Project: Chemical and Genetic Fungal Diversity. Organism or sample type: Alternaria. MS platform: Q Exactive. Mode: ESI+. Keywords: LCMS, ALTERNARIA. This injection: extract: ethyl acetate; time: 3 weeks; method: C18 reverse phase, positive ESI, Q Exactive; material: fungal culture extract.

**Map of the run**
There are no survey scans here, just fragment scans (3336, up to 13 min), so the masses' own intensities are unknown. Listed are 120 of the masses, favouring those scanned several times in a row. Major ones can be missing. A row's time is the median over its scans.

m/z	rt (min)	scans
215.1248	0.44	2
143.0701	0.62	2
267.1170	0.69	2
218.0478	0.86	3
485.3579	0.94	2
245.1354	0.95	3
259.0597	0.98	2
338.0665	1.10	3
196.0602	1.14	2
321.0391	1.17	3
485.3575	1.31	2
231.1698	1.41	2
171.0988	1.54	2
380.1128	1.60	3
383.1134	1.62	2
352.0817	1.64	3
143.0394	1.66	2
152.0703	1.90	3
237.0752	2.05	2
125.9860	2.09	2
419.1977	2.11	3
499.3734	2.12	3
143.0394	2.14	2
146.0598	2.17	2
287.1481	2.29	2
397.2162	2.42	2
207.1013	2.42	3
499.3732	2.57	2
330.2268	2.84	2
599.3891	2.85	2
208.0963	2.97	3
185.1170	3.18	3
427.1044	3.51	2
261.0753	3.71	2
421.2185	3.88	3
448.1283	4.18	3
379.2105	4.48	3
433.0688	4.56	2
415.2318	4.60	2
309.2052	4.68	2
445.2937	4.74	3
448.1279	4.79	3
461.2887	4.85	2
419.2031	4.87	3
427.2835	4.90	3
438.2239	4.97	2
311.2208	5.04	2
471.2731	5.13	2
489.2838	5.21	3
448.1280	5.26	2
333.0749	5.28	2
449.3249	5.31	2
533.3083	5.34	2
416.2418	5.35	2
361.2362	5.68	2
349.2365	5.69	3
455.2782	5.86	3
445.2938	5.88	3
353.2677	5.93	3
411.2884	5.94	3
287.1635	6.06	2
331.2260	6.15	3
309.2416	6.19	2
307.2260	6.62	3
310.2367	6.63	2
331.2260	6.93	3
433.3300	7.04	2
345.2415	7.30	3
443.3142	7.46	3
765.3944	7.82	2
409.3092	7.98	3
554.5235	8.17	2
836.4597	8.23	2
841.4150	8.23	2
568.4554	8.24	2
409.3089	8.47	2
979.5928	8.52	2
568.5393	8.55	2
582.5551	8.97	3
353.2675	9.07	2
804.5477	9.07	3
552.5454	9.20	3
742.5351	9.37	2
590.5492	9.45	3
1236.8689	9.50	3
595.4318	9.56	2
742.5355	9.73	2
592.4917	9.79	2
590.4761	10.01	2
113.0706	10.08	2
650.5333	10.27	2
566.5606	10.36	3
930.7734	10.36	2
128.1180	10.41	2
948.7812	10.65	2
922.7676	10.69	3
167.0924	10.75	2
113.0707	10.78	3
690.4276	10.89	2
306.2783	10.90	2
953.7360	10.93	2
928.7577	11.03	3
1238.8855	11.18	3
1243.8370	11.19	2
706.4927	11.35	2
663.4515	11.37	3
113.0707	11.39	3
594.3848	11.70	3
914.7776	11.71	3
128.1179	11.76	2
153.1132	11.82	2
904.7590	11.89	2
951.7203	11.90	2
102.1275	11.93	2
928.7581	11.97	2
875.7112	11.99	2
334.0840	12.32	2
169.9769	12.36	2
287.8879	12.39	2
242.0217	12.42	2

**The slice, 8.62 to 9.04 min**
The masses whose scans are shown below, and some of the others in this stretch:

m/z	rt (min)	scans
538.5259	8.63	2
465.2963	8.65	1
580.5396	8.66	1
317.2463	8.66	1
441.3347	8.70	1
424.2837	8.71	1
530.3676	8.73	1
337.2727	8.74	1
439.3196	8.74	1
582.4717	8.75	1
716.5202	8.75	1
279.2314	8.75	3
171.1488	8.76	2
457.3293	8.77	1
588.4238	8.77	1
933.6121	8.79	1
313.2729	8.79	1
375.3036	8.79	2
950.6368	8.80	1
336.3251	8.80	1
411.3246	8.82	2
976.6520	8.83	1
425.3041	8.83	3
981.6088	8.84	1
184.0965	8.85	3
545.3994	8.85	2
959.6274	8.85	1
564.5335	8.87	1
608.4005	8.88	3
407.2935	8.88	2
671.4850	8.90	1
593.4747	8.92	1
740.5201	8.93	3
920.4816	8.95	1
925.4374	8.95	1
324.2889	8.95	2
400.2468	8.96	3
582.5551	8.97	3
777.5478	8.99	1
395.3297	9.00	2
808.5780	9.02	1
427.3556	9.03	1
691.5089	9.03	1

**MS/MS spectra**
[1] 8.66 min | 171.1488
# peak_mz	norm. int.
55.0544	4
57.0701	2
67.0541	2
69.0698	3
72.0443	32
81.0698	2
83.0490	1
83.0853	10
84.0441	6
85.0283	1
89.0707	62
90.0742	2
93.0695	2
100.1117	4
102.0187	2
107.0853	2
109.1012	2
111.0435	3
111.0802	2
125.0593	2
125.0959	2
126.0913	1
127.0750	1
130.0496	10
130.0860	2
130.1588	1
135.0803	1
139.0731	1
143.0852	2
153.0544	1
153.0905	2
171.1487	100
C9H19N2O+; most likely C9H18N2O as [M+H]+. No structure assigned. (p = 0.94).
Possible structures for C9H18N2O [M+H]+ (probability): 3-Cyclohexyl-1,1-dimethylurea, CN(C)C(=O)NC1CCCCC1: 0.14; other: 0.86
Annotated peaks: 55.0544 = C4H7+; 69.0698 = C5H9+; 72.0443 = C3H6NO+; 83.0853 = C6H11+; 84.0441 = C4H6NO+; 89.0707 = C3H9N2O+; 100.1117 = C6H14N+; 171.1487 = precursor

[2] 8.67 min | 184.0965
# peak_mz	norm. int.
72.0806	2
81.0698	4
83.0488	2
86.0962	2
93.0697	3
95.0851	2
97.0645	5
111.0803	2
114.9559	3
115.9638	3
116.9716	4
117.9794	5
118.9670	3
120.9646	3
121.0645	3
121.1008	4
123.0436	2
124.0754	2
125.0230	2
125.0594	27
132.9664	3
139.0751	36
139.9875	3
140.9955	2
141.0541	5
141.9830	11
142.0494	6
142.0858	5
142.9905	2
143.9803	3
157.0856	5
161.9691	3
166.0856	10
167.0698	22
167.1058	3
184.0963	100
The ion is C9H14NO3+. (p = 0.99).
Possible structures for C9H13NO3 [M+H]+ (probability): 3-Aipta, CC(=O)C1=C(O)C(C(C)C)NC1=O: 0.10; other: 0.90
Annotated peaks: 72.0806 = C4H10N+; 81.0698 = C6H9+; 83.0488 = C5H7O+; 86.0962 = C5H12N+; 93.0697 = C7H9+; 95.0851 = C7H11+; 97.0645 = C6H9O+; 111.0803 = C7H11O+; 121.0645 = C8H9O+; 123.0436 = C7H7O2+; 124.0754 = C7H10NO+; 125.0230 = C6H5O3+; 125.0594 = C7H9O2+; 139.0751 = C8H11O2+; 141.0541 = C7H9O3+; 142.0494 = C6H8NO3+; 142.0858 = C7H12NO2+; 157.0856 = C8H13O3+; 166.0856 = C9H12NO2+; 167.0698 = C9H11O3+; 184.0963 = precursor

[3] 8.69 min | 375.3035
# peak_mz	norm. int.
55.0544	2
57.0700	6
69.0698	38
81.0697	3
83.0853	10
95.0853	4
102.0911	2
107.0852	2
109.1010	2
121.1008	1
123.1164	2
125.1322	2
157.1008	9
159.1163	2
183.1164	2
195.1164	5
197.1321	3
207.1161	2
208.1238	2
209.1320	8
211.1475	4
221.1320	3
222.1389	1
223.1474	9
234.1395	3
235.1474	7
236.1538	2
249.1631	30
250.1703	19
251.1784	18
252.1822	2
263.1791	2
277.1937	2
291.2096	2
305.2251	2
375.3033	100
The ion is C28H39+. (p = 1.00).
Annotated peaks: 55.0544 = C4H7+; 57.0700 = C4H9+; 69.0698 = C5H9+; 81.0697 = C6H9+; 83.0853 = C6H11+; 95.0853 = C7H11+; 107.0852 = C8H11+; 109.1010 = C8H13+; 123.1164 = C9H15+; 125.1322 = C9H17+; 157.1008 = C12H13+; 159.1163 = C12H15+; 183.1164 = C14H15+; 195.1164 = C15H15+; 197.1321 = C15H17+; 207.1161 = C16H15+; 209.1320 = C16H17+; 211.1475 = C16H19+; 221.1320 = C17H17+; 223.1474 = C17H19+; 235.1474 = C18H19+; 249.1631 = C19H21+; 250.1703 = C19H22+•; 251.1784 = C19H23+; 263.1791 = C20H23+; 277.1937 = C21H25+; 291.2096 = C22H27+; 305.2251 = C23H29+; 375.3033 = precursor

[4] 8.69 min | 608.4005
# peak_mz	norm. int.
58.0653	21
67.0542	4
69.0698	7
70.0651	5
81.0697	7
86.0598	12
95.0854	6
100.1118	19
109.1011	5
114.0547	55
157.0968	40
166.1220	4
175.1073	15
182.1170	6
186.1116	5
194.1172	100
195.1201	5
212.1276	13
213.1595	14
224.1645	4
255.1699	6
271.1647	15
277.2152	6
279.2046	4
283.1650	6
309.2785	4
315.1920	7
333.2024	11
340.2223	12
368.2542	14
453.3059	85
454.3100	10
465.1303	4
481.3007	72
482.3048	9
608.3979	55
C31H54N5O7+; most likely C31H53N5O7 as [M+H]+. No structure assigned. (p = 0.99). Likely class: Peptidomimetics.
Possible structures for C31H53N5O7 [M+H]+ (probability): CCC(C)C1NC(=O)C2CCCN2C(=O)C(C(C)CC)OC(=O)CCNC(=O)C(C)N(C)C(=O)C(C(C)CC)N(C)C1=O: 0.07; CCC(C)C1N=C(O)C2CCCN2C(=O)C(CC(C)C)OC(=O)CCN=C(O)C(C)N(C)C(=O)C(C(C)CC)N(C)C1=O: 0.06; other: 0.87
Annotated peaks: 58.0653 = C3H8N+; 69.0698 = C5H9+; 70.0651 = C4H8N+; 81.0697 = C6H9+; 86.0598 = C4H8NO+; 95.0854 = C7H11+; 100.1118 = C6H14N+; 109.1011 = C8H13+; 114.0547 = C5H8NO2+; 157.0968 = C7H13N2O2+; 166.1220 = C10H16NO+; 175.1073 = C7H15N2O3+; 182.1170 = C10H16NO2+; 186.1116 = C9H16NO3+; 194.1172 = C11H16NO2+; 212.1276 = C11H18NO3+; 213.1595 = C11H21N2O2+; 224.1645 = C13H22NO2+; 255.1699 = C13H23N2O3+; 271.1647 = C13H23N2O4+; 277.2152 = C18H29O2+; 283.1650 = C14H23N2O4+; 333.2024 = C15H29N2O6+; 340.2223 = C17H30N3O4+; 368.2542 = C19H34N3O4+; 453.3059 = C23H41N4O5+; 481.3007 = C24H41N4O6+; 608.3979 = precursor

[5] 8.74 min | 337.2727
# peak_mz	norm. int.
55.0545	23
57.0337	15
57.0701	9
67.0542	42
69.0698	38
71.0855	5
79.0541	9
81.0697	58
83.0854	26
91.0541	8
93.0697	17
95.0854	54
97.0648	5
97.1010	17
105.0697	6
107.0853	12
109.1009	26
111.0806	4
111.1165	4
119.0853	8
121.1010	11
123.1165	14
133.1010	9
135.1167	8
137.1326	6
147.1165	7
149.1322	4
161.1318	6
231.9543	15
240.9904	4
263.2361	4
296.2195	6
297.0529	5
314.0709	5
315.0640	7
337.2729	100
The ion is C21H37O3+. (p = 1.00).
Annotated peaks: 55.0545 = C4H7+; 57.0337 = C3H5O+; 57.0701 = C4H9+; 67.0542 = C5H7+; 69.0698 = C5H9+; 71.0855 = C5H11+; 79.0541 = C6H7+; 81.0697 = C6H9+; 83.0854 = C6H11+; 91.0541 = C7H7+; 93.0697 = C7H9+; 95.0854 = C7H11+; 97.0648 = C6H9O+; 97.1010 = C7H13+; 105.0697 = C8H9+; 107.0853 = C8H11+; 109.1009 = C8H13+; 111.0806 = C7H11O+; 111.1165 = C8H15+; 119.0853 = C9H11+; 123.1165 = C9H15+; 133.1010 = C10H13+; 135.1167 = C10H15+; 137.1326 = C10H17+; 147.1165 = C11H15+; 149.1322 = C11H17+; 161.1318 = C12H17+; 263.2361 = C18H31O+; 337.2729 = precursor

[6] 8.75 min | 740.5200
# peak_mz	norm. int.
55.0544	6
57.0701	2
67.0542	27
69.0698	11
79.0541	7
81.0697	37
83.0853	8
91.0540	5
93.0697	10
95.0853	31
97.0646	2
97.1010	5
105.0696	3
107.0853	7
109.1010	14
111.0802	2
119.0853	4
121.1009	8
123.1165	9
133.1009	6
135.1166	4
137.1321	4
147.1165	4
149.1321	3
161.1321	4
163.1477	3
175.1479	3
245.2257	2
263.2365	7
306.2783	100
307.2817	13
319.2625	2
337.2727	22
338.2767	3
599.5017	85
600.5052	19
[M+H]+ of PE 36:4, C41H74NO8P (rule-based lipid annotation). Only the total of carbons and double bonds is known.
Annotated peaks: 55.0544 = C4H7+; 67.0542 = C5H7+; 69.0698 = C5H9+; 79.0541 = C6H7+; 81.0697 = C6H9+; 83.0853 = C6H11+; 91.0540 = C7H7+; 93.0697 = C7H9+; 95.0853 = C7H11+; 97.1010 = C7H13+; 107.0853 = C8H11+; 109.1010 = C8H13+; 119.0853 = C9H11+; 123.1165 = C9H15+; 133.1009 = C10H13+; 135.1166 = C10H15+; 161.1321 = C12H17+; 263.2365 = C18H31O+; 306.2783 = C20H36NO+; 337.2727 = C21H37O3+; 599.5017 = C39H67O4+

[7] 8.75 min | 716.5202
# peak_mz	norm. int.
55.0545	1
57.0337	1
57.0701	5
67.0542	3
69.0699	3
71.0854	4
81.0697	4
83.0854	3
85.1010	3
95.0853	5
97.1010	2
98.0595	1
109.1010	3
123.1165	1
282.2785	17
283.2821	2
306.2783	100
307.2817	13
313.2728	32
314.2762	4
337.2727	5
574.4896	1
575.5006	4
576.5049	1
The ion is C39H75NO8P+. (p = 0.96).
Annotated peaks: 57.0701 = C4H9+; 71.0854 = C5H11+; 81.0697 = C6H9+; 95.0853 = C7H11+; 282.2785 = C18H36NO+; 306.2783 = C20H36NO+; 313.2728 = C19H37O3+; 337.2727 = C21H37O3+; 575.5006 = C37H67O4+

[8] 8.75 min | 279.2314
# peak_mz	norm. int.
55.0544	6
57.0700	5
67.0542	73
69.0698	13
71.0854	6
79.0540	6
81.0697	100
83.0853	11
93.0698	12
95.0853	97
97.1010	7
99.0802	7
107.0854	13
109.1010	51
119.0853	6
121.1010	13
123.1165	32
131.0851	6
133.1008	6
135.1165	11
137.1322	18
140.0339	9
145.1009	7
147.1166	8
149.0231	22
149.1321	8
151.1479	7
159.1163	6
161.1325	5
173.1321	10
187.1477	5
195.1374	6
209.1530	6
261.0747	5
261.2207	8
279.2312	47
The ion is C18H31O2+. (p = 1.00).
Annotated peaks: 55.0544 = C4H7+; 57.0700 = C4H9+; 67.0542 = C5H7+; 69.0698 = C5H9+; 71.0854 = C5H11+; 79.0540 = C6H7+; 81.0697 = C6H9+; 83.0853 = C6H11+; 93.0698 = C7H9+; 95.0853 = C7H11+; 97.1010 = C7H13+; 99.0802 = C6H11O+; 107.0854 = C8H11+; 109.1010 = C8H13+; 119.0853 = C9H11+; 123.1165 = C9H15+; 131.0851 = C10H11+; 133.1008 = C10H13+; 135.1165 = C10H15+; 137.1322 = C10H17+; 145.1009 = C11H13+; 147.1166 = C11H15+; 149.1321 = C11H17+; 151.1479 = C11H19+; 161.1325 = C12H17+; 195.1374 = C12H19O2+; 209.1530 = C13H21O2+; 261.2207 = C18H29O+; 279.2312 = precursor

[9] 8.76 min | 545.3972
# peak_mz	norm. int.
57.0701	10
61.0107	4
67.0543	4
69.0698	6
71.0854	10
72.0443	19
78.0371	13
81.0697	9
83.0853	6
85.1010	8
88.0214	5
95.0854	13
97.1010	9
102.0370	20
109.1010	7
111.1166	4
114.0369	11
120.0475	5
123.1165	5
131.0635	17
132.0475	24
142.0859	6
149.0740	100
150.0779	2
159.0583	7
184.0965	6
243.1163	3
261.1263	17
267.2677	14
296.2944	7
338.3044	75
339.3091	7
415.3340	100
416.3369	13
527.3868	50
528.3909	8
C29H57N2O5S+; most likely C29H56N2O5S as [M+H]+. No structure assigned. (p = 0.96).
Possible structures for C29H56N2O5S [M+H]+ (probability): CCCCCCCCCCCCCCCCCC(=O)SCCNC(=O)CCNC(=O)C(O)C(C)(C)CO (in silico): 0.21; other: 0.79
Annotated peaks: 57.0701 = C4H9+; 67.0543 = C5H7+; 69.0698 = C5H9+; 71.0854 = C5H11+; 72.0443 = C3H6NO+; 78.0371 = C2H8NS+; 81.0697 = C6H9+; 83.0853 = C6H11+; 85.1010 = C6H13+; 88.0214 = C3H6NS+; 95.0854 = C7H11+; 97.1010 = C7H13+; 102.0370 = C4H8NS+; 109.1010 = C8H13+; 111.1166 = C8H15+; 114.0369 = C5H8NS+; 120.0475 = C4H10NOS+; 123.1165 = C9H15+; 131.0635 = C5H11N2S+; 132.0475 = C5H10NOS+; 142.0859 = C7H12NO2+; 149.0740 = C5H13N2OS+; 159.0583 = C6H11N2OS+; 184.0965 = C9H14NO3+; 267.2677 = C18H35O+; 296.2944 = C19H38NO+; 338.3044 = C21H40NO2+; 415.3340 = C23H47N2O2S+; 527.3868 = C29H55N2O4S+

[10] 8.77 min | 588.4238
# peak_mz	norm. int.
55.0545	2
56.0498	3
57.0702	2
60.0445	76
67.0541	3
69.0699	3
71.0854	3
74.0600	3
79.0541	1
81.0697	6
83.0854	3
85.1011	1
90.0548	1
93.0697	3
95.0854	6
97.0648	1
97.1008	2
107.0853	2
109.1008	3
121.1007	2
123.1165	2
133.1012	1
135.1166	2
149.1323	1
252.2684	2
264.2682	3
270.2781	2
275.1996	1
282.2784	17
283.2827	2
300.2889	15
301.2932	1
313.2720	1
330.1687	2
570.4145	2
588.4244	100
Best ion formula, uncertain: C35H58NO6+. (p = 0.81).
Annotated peaks: 56.0498 = C3H6N+; 60.0445 = C2H6NO+; 67.0541 = C5H7+; 69.0699 = C5H9+; 81.0697 = C6H9+; 83.0854 = C6H11+; 95.0854 = C7H11+; 282.2784 = C18H36NO+; 300.2889 = C18H38NO2+; 588.4244 = precursor

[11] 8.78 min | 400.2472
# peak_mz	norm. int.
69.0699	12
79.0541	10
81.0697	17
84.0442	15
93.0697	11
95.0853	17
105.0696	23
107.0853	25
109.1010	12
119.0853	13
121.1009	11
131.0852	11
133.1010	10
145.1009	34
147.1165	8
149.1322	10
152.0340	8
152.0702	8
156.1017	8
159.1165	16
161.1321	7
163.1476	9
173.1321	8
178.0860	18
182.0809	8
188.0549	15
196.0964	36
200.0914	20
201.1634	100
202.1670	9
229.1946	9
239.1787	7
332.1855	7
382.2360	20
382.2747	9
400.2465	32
Tentative: Altersetin (C24H33NO4, [M+H]+), OC(C)C1N=C(O)C(=C(O)C2(C)C(C=CC=CC)C=CC3CC(C)CCC32)C1=O, or a close isomer. Alternative with the same formula: CC=CC=CC1C=CC2CC(C)CCC2C1(C)C(=O)c1c(O)[nH]c(C(C)O)c1O.
Annotated peaks: 79.0541 = C6H7+; 81.0697 = C6H9+; 84.0442 = C4H6NO+; 93.0697 = C7H9+; 95.0853 = C7H11+; 105.0696 = C8H9+; 107.0853 = C8H11+; 109.1010 = C8H13+; 119.0853 = C9H11+; 131.0852 = C10H11+; 133.1010 = C10H13+; 145.1009 = C11H13+; 147.1165 = C11H15+; 152.0340 = C7H6NO3+; 152.0702 = C8H10NO2+; 159.1165 = C12H15+; 161.1321 = C12H17+; 163.1476 = C12H19+; 173.1321 = C13H17+; 178.0860 = C10H12NO2+; 182.0809 = C9H12NO3+; 196.0964 = C10H14NO3+; 201.1634 = C15H21+; 332.1855 = C19H26NO4+; 382.2360 = C24H32NO3+; 400.2465 = precursor

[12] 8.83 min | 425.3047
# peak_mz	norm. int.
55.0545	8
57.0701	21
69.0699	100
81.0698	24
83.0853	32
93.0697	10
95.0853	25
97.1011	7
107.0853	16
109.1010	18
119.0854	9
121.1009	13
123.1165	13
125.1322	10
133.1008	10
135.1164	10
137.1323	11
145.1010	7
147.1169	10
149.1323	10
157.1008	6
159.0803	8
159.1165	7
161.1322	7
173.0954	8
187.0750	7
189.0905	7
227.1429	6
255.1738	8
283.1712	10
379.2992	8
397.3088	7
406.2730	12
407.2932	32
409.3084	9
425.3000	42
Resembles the [M+H]+ spectrum of Ergosterol peroxide (CC(C)C(C)C=CC(C)C1CCC2C1(C)CCC1C23C=CC2(CC(O)CCC12C)OO3, m/z 429.3363); the precursor differs by -H4. That gives C28H40O3 ([M+H]+). The scaffold is a hypothesis.
Annotated peaks: 55.0545 = C4H7+; 57.0701 = C4H9+; 69.0699 = C5H9+; 81.0698 = C6H9+; 83.0853 = C6H11+; 93.0697 = C7H9+; 95.0853 = C7H11+; 97.1011 = C7H13+; 107.0853 = C8H11+; 109.1010 = C8H13+; 119.0854 = C9H11+; 123.1165 = C9H15+; 133.1008 = C10H13+; 135.1164 = C10H15+; 137.1323 = C10H17+; 145.1010 = C11H13+; 147.1169 = C11H15+; 149.1323 = C11H17+; 157.1008 = C12H13+; 159.1165 = C12H15+; 161.1322 = C12H17+; 173.0954 = C12H13O+; 187.0750 = C12H11O2+; 407.2932 = C28H39O2+; 425.3000 = precursor

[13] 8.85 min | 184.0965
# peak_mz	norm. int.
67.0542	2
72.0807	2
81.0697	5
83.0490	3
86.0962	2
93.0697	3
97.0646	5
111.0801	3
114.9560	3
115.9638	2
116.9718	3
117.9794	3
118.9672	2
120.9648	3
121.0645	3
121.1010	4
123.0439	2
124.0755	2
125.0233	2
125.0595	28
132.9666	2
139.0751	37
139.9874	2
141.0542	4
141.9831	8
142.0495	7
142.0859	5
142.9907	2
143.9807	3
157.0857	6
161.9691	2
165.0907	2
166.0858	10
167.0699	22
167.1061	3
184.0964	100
The ion is C9H14NO3+. (p = 0.99).
Annotated peaks: 67.0542 = C5H7+; 72.0807 = C4H10N+; 81.0697 = C6H9+; 83.0490 = C5H7O+; 86.0962 = C5H12N+; 93.0697 = C7H9+; 97.0646 = C6H9O+; 111.0801 = C7H11O+; 121.0645 = C8H9O+; 123.0439 = C7H7O2+; 124.0755 = C7H10NO+; 125.0233 = C6H5O3+; 125.0595 = C7H9O2+; 139.0751 = C8H11O2+; 141.0542 = C7H9O3+; 142.0495 = C6H8NO3+; 142.0859 = C7H12NO2+; 157.0857 = C8H13O3+; 166.0858 = C9H12NO2+; 167.0699 = C9H11O3+; 184.0964 = precursor

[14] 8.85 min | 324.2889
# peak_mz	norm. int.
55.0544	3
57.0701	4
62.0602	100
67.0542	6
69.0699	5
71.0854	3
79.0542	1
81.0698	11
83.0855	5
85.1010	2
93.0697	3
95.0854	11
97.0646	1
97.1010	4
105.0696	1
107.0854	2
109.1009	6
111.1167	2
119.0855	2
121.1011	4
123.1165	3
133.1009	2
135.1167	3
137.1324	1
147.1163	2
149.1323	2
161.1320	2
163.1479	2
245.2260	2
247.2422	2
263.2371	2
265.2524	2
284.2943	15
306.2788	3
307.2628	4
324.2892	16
Lipid NAE 18:2 (C20H37NO2, [M+H]+); chains and positions are not fixed. (p = 0.97).
Annotated peaks: 62.0602 = C2H8NO+; 67.0542 = C5H7+; 69.0699 = C5H9+; 81.0698 = C6H9+; 83.0855 = C6H11+; 95.0854 = C7H11+; 109.1009 = C8H13+; 324.2892 = precursor

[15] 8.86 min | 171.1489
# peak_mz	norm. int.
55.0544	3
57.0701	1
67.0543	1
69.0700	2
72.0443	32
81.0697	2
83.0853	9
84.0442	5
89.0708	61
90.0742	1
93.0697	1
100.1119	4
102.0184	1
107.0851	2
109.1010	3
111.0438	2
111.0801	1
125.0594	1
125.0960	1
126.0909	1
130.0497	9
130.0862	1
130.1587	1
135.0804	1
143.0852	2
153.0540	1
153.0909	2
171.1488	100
C9H19N2O+; most likely C9H18N2O as [M+H]+. No structure assigned. (p = 0.94).
Possible structures for C9H18N2O [M+H]+ (probability): 3-Cyclohexyl-1,1-dimethylurea, CN(C)C(=O)NC1CCCCC1: 0.14; other: 0.86
Annotated peaks: 55.0544 = C4H7+; 72.0443 = C3H6NO+; 83.0853 = C6H11+; 84.0442 = C4H6NO+; 89.0708 = C3H9N2O+; 100.1119 = C6H14N+; 109.1010 = C8H13+; 171.1488 = precursor

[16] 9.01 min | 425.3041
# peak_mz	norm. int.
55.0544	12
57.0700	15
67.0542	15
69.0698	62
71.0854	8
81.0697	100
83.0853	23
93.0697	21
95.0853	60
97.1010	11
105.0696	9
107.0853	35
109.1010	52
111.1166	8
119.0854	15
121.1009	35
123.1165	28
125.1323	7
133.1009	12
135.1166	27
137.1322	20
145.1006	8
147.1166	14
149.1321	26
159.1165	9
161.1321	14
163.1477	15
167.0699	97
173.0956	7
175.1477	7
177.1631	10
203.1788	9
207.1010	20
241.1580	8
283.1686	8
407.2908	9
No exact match. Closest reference: Ergosterol peroxide, CC(C)C(C)C=CC(C)C1CCC2C1(C)CCC1C23C=CC2(CC(O)CCC12C)OO3 ([M+H]+ 429.3363), shifted by -4.0313 (-H4). That gives C28H40O3 ([M+H]+). Treat the relationship as a lead only.
Annotated peaks: 55.0544 = C4H7+; 57.0700 = C4H9+; 67.0542 = C5H7+; 69.0698 = C5H9+; 81.0697 = C6H9+; 83.0853 = C6H11+; 93.0697 = C7H9+; 95.0853 = C7H11+; 97.1010 = C7H13+; 105.0696 = C8H9+; 107.0853 = C8H11+; 109.1010 = C8H13+; 119.0854 = C9H11+; 123.1165 = C9H15+; 133.1009 = C10H13+; 135.1166 = C10H15+; 137.1322 = C10H17+; 145.1006 = C11H13+; 147.1166 = C11H15+; 149.1321 = C11H17+; 159.1165 = C12H15+; 161.1321 = C12H17+; 163.1477 = C12H19+; 173.0956 = C12H13O+; 175.1477 = C13H19+; 177.1631 = C13H21+

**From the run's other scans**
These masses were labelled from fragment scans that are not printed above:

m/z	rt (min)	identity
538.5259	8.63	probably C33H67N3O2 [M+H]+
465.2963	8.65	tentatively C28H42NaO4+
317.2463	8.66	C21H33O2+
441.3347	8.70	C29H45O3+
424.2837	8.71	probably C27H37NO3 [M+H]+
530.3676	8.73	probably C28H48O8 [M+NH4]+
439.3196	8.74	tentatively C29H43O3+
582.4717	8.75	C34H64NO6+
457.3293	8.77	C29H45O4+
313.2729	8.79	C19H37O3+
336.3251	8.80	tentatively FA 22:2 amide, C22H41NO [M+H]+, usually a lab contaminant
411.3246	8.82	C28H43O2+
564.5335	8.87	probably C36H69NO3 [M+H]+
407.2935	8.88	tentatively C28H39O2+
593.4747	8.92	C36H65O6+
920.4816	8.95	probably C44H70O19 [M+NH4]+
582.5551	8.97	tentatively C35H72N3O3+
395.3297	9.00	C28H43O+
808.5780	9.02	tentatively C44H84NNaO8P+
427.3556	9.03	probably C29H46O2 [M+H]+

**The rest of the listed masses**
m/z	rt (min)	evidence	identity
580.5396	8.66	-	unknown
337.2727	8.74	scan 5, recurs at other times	C21H37O3+ (perhaps background, or a peak's tail)
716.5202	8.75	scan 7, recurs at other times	C39H75NO8P+ (perhaps background, or a peak's tail)
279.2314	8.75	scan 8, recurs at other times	C18H31O2+ (perhaps background, or a peak's tail)
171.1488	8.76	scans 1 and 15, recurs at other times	probably C9H18N2O [M+H]+ (perhaps background, or a peak's tail)
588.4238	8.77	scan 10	tentatively C35H58NO6+
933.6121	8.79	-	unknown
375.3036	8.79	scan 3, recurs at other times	C28H39+ (perhaps background, or a peak's tail)
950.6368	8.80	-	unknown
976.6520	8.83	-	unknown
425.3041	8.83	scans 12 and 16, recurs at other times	probably C28H40O3 [M+H]+ (perhaps background, or a peak's tail)
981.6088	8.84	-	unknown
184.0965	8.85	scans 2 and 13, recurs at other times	C9H14NO3+ (perhaps background, or a peak's tail)
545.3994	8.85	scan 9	probably C29H56N2O5S [M+H]+
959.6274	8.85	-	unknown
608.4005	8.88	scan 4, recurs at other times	probably C31H53N5O7 [M+H]+ (perhaps background, or a peak's tail)
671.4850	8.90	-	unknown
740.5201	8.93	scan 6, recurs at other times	PE 36:4, C41H74NO8P [M+H]+ (perhaps background, or a peak's tail)
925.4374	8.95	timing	probably [M+Na]+ of the molecule that gives 920.4816 (C44H70O19)
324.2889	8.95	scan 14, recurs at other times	NAE 18:2, C20H37NO2 [M+H]+ (perhaps background, or a peak's tail)
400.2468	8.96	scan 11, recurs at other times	tentatively Altersetin or an isomer, C24H33NO4 [M+H]+ (perhaps background, or a peak's tail)
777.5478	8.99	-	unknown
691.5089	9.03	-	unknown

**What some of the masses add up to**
- At 8.95 min, 2 masses probably come from one molecule, C44H70O19: 920.4816 [M+NH4]+ and 925.4374 [M+Na]+.